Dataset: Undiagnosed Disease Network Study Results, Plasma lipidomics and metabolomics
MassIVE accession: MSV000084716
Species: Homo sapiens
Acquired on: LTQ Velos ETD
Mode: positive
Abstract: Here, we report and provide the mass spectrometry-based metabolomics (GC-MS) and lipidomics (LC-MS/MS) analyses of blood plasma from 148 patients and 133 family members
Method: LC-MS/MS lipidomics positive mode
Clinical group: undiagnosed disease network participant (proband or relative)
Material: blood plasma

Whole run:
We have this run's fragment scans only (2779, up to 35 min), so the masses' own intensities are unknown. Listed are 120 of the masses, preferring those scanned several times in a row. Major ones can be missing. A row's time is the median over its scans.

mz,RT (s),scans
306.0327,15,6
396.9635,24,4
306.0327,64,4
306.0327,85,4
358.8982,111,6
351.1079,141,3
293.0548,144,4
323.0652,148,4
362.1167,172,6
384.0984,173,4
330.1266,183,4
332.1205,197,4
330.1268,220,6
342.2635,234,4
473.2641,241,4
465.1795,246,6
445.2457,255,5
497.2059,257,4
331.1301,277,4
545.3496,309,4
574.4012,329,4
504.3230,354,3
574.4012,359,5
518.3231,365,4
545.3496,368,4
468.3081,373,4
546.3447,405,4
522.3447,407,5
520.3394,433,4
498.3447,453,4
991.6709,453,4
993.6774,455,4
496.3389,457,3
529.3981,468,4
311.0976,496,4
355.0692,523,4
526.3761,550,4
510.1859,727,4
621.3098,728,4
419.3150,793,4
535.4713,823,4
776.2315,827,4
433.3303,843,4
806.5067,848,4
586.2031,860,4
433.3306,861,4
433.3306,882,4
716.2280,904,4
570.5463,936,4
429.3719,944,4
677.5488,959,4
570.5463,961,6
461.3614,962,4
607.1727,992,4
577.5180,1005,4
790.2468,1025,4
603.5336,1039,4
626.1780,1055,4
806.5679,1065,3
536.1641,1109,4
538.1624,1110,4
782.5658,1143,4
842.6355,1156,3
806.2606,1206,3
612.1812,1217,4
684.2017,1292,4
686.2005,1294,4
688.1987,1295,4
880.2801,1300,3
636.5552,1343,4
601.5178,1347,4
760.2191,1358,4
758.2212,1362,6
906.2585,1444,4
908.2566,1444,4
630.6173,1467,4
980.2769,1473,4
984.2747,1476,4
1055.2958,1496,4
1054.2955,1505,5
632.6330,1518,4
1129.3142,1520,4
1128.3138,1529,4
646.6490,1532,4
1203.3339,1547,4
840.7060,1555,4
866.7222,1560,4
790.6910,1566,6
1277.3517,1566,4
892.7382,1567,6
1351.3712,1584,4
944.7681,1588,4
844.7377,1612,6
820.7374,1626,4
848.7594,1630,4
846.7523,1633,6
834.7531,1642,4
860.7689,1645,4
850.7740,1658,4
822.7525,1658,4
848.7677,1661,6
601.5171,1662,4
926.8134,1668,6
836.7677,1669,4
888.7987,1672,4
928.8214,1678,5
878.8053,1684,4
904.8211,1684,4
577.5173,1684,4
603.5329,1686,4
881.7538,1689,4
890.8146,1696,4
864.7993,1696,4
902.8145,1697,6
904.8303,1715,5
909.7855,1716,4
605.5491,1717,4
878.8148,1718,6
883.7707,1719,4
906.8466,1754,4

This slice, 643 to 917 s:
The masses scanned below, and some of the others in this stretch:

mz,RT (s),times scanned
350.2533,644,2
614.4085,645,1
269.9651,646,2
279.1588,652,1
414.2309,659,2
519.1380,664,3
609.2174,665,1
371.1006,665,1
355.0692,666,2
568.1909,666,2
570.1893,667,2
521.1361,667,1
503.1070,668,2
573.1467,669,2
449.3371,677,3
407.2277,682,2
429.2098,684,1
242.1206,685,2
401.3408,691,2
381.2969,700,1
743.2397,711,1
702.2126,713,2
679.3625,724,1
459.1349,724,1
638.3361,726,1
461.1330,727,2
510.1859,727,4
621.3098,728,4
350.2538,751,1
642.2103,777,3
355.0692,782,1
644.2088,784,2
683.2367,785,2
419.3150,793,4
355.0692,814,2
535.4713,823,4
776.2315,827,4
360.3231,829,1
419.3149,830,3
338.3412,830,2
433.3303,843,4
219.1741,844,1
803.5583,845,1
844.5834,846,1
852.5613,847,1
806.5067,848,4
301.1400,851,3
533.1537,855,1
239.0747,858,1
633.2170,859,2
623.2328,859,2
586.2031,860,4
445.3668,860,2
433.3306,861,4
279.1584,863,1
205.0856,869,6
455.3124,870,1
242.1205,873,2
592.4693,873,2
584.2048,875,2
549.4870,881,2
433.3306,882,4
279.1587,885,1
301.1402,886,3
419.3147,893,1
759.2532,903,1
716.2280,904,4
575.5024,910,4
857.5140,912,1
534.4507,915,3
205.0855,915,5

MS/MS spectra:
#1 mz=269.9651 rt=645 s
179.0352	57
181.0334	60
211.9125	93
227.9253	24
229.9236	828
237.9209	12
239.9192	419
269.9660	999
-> Likely inorganic or metal-containing ion. (p = 0.80)

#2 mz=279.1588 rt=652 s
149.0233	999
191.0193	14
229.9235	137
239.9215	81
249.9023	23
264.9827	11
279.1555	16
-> C16H23O4+; most likely C16H22O4 as [M+H]+. No structure assigned. (p = 0.92).
Fragment ions:
  149.0233 C8H5O3+

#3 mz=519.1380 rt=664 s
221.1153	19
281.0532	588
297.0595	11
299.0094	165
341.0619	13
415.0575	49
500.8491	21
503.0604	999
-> Likely siloxane background ion. A better scan would help confirm this. (p = 0.93)

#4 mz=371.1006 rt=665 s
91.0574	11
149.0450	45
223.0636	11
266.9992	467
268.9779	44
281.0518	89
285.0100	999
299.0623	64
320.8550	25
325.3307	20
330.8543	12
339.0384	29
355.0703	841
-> Likely siloxane background ion. A better scan would help confirm this. (p = 0.93)

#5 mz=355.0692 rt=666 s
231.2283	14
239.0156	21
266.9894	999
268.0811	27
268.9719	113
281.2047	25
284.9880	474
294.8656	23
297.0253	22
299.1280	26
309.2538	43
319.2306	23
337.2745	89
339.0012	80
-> Likely siloxane background ion. A better scan would help confirm this. (p = 0.93)

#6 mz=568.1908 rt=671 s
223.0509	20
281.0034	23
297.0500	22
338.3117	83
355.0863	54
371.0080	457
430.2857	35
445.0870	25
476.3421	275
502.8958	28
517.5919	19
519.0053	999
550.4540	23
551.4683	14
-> Likely siloxane background ion. A better scan would help confirm this. (p = 0.93)

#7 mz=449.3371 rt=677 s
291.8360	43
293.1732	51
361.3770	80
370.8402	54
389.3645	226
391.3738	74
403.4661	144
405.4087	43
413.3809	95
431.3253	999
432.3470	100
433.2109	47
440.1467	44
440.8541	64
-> Best ion formula, uncertain: C26H45N2O4+. (p = 0.78).
Fragment ions:
  431.3253 C26H43N2O3+ loss of H2O

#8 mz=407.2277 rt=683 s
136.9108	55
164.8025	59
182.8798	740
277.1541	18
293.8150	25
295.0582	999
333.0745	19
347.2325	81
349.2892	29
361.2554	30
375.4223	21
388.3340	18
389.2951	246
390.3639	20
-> Best ion formula, uncertain: C20H39O4S2+. A better scan would help confirm this. Some main peaks are unassigned, so the spectrum may be mixed.

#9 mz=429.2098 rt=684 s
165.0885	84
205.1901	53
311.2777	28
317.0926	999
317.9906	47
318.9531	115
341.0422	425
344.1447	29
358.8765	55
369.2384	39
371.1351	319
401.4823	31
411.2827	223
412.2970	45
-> Best ion formula, uncertain: C20H38NaO4S2+. This ion alone may not settle the call. Some main peaks are unassigned, so the spectrum may be mixed.

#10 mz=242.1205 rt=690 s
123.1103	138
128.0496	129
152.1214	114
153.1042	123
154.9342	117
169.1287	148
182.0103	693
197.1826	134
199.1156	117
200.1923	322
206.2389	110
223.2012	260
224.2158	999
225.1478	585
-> Best ion formula, uncertain: C12H20NO2S+. A better scan would help confirm this. Some main peaks are unassigned, so the spectrum may be mixed.

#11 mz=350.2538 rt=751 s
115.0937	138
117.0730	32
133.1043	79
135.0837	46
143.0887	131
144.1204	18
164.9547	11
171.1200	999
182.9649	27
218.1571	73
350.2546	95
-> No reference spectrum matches. Formula candidates: C18H40NOS2+, score 0.09.

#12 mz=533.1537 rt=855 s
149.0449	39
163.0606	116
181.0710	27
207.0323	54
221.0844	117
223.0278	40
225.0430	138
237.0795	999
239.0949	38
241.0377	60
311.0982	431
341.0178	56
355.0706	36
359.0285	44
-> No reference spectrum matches. Formula candidates: C20H29N4O11S+, score 0.23.

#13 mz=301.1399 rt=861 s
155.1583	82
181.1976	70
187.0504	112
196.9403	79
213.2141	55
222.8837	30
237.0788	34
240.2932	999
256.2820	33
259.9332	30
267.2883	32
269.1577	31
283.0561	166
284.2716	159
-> The ion is C16H22NaO4+. This ion alone may not settle the call. Some main peaks are unassigned, so the spectrum may be mixed.

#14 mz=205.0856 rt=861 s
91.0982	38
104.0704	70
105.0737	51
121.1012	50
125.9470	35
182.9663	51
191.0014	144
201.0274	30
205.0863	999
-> Best ion formula, uncertain: C12H13O3+. A better scan would help confirm this.

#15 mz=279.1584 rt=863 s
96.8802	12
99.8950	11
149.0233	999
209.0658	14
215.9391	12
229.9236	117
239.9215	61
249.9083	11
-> C16H23O4+; most likely C16H22O4 as [M+H]+. No structure assigned. (p = 0.92).
Fragment ions:
  149.0233 C8H5O3+

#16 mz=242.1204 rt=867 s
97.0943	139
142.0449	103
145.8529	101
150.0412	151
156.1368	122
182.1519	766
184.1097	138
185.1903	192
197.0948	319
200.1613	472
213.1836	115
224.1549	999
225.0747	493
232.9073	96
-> Best ion formula, uncertain: C12H20NO2S+. A better scan would help confirm this. Some main peaks are unassigned, so the spectrum may be mixed.

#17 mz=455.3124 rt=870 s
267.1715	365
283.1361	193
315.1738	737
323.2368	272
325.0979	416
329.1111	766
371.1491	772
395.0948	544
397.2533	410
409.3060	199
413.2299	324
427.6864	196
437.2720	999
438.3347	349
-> Best ion formula, uncertain: C27H44NaO4+. This ion alone may not settle the call.

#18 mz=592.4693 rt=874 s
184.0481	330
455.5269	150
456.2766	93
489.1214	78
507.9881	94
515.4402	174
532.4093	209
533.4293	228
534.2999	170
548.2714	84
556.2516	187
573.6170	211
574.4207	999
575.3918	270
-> The ion is C32H67NO6P+. A better scan would help confirm this. Some main peaks are unassigned, so the spectrum may be mixed.

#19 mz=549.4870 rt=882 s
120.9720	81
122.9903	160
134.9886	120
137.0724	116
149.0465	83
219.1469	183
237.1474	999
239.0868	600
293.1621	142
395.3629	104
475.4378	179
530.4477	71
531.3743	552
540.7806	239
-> The ion is C35H65O4+. A better scan would help confirm this.

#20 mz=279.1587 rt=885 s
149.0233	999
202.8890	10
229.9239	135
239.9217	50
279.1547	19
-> C16H23O4+; most likely C16H22O4 as [M+H]+. No structure assigned. (p = 0.92).
Fragment ions:
  149.0233 C8H5O3+

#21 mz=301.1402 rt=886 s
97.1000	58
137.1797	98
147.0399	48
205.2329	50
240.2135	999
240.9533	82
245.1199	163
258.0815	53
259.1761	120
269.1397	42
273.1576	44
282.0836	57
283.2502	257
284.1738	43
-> Best ion formula, uncertain: C16H22NaO4+. A better scan would help confirm this. Some main peaks are unassigned, so the spectrum may be mixed.

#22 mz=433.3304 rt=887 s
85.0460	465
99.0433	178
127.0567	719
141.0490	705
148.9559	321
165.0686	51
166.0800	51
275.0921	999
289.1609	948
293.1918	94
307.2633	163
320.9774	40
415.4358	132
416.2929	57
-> Best ion formula, uncertain: C27H45O4+. A better scan would help confirm this. Some main peaks are unassigned, so the spectrum may be mixed.

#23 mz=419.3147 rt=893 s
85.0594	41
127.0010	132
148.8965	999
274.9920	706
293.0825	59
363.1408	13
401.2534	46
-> Best ion formula, uncertain: C26H43O4+. A better scan would help confirm this. Some main peaks are unassigned, so the spectrum may be mixed.

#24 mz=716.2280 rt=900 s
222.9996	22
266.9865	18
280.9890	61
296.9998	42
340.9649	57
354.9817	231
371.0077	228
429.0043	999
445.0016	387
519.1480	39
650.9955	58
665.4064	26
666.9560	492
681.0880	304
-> Likely siloxane background ion. A better scan would help confirm this. (p = 0.93)

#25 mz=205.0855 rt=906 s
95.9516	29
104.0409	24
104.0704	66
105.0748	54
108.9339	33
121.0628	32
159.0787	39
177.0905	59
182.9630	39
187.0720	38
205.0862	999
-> The ion is C12H13O3+.

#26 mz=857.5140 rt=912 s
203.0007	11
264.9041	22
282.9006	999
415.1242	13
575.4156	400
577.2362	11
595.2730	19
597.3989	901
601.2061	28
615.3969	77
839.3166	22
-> Best ion formula, uncertain: C43H79NaO13P+. A better scan would help confirm this. (p = 0.79)

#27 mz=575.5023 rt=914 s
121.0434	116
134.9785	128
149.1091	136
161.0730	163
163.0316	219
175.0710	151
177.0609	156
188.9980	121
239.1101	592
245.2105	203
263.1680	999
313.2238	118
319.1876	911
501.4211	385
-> The ion is C37H67O4+. A better scan would help confirm this. Some main peaks are unassigned, so the spectrum may be mixed.

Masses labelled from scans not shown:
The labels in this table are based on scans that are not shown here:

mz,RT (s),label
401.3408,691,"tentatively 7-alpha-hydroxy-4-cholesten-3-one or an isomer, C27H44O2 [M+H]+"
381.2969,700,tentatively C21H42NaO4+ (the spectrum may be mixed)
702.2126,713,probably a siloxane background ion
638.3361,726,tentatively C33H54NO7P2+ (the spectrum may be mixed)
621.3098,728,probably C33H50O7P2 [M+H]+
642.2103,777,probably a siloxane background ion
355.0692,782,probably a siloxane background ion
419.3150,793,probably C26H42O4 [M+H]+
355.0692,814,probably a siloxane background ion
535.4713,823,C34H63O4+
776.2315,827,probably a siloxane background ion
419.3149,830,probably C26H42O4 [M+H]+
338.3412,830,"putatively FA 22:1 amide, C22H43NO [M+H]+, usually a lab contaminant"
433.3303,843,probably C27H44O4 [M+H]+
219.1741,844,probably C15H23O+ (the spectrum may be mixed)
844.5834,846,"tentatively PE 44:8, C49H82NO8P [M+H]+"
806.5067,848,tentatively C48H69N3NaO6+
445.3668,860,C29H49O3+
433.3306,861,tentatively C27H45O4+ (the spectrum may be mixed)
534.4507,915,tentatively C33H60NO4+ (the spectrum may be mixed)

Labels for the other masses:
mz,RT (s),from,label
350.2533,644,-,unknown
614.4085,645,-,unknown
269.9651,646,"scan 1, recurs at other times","probably an inorganic or metal-containing ion (perhaps background, or a peak's tail)"
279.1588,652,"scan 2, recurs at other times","probably C16H22O4 [M+H]+ (perhaps background, or a peak's tail)"
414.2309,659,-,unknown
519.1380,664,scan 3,probably a siloxane background ion
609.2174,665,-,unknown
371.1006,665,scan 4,probably a siloxane background ion
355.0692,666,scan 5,probably a siloxane background ion
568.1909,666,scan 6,probably a siloxane background ion
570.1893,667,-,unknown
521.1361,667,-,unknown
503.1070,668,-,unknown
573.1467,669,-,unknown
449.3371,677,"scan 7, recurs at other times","tentatively C26H45N2O4+ (perhaps background, or a peak's tail)"
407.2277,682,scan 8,tentatively C20H39O4S2+ (the spectrum may be mixed)
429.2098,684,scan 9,tentatively C20H38NaO4S2+ (the spectrum may be mixed)
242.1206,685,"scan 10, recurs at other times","tentatively C12H20NO2S+ (the spectrum may be mixed) (perhaps background, or a peak's tail)"
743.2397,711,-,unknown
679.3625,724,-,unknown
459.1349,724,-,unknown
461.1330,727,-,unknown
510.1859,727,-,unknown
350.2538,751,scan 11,unknown
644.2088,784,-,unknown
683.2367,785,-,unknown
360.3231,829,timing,"probably [M+Na]+ of the molecule that gives 338.3412 (putatively FA 22:1 amide), usually a lab contaminant"
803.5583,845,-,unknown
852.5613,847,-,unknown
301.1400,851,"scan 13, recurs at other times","probably C16H22NaO4+ (the spectrum may be mixed) (perhaps background, or a peak's tail)"
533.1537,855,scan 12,unknown
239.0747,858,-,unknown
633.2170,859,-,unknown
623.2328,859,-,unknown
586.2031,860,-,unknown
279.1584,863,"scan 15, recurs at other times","probably C16H22O4 [M+H]+ (perhaps background, or a peak's tail)"
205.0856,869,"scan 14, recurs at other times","tentatively C12H13O3+ (perhaps background, or a peak's tail)"
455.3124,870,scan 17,tentatively C27H44NaO4+
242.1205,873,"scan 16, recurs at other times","tentatively C12H20NO2S+ (the spectrum may be mixed) (perhaps background, or a peak's tail)"
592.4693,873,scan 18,probably C32H67NO6P+ (the spectrum may be mixed)
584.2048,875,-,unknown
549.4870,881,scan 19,probably C35H65O4+
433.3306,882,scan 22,tentatively C27H45O4+ (the spectrum may be mixed)
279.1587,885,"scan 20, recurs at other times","probably C16H22O4 [M+H]+ (perhaps background, or a peak's tail)"
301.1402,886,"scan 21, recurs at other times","tentatively C16H22NaO4+ (the spectrum may be mixed) (perhaps background, or a peak's tail)"
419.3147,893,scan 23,tentatively C26H43O4+ (the spectrum may be mixed)
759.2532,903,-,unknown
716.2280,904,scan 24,probably a siloxane background ion
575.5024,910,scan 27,probably C37H67O4+ (the spectrum may be mixed)
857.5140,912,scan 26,tentatively C43H79NaO13P+
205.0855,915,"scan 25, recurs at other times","probably C12H13O3+ (perhaps background, or a peak's tail)"

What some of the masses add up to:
- At 830 s, 2 masses probably come from one molecule, putatively FA 22:1 amide (C22H43NO), usually a lab contaminant: 338.3412 [M+H]+ and 360.3231 [M+Na]+.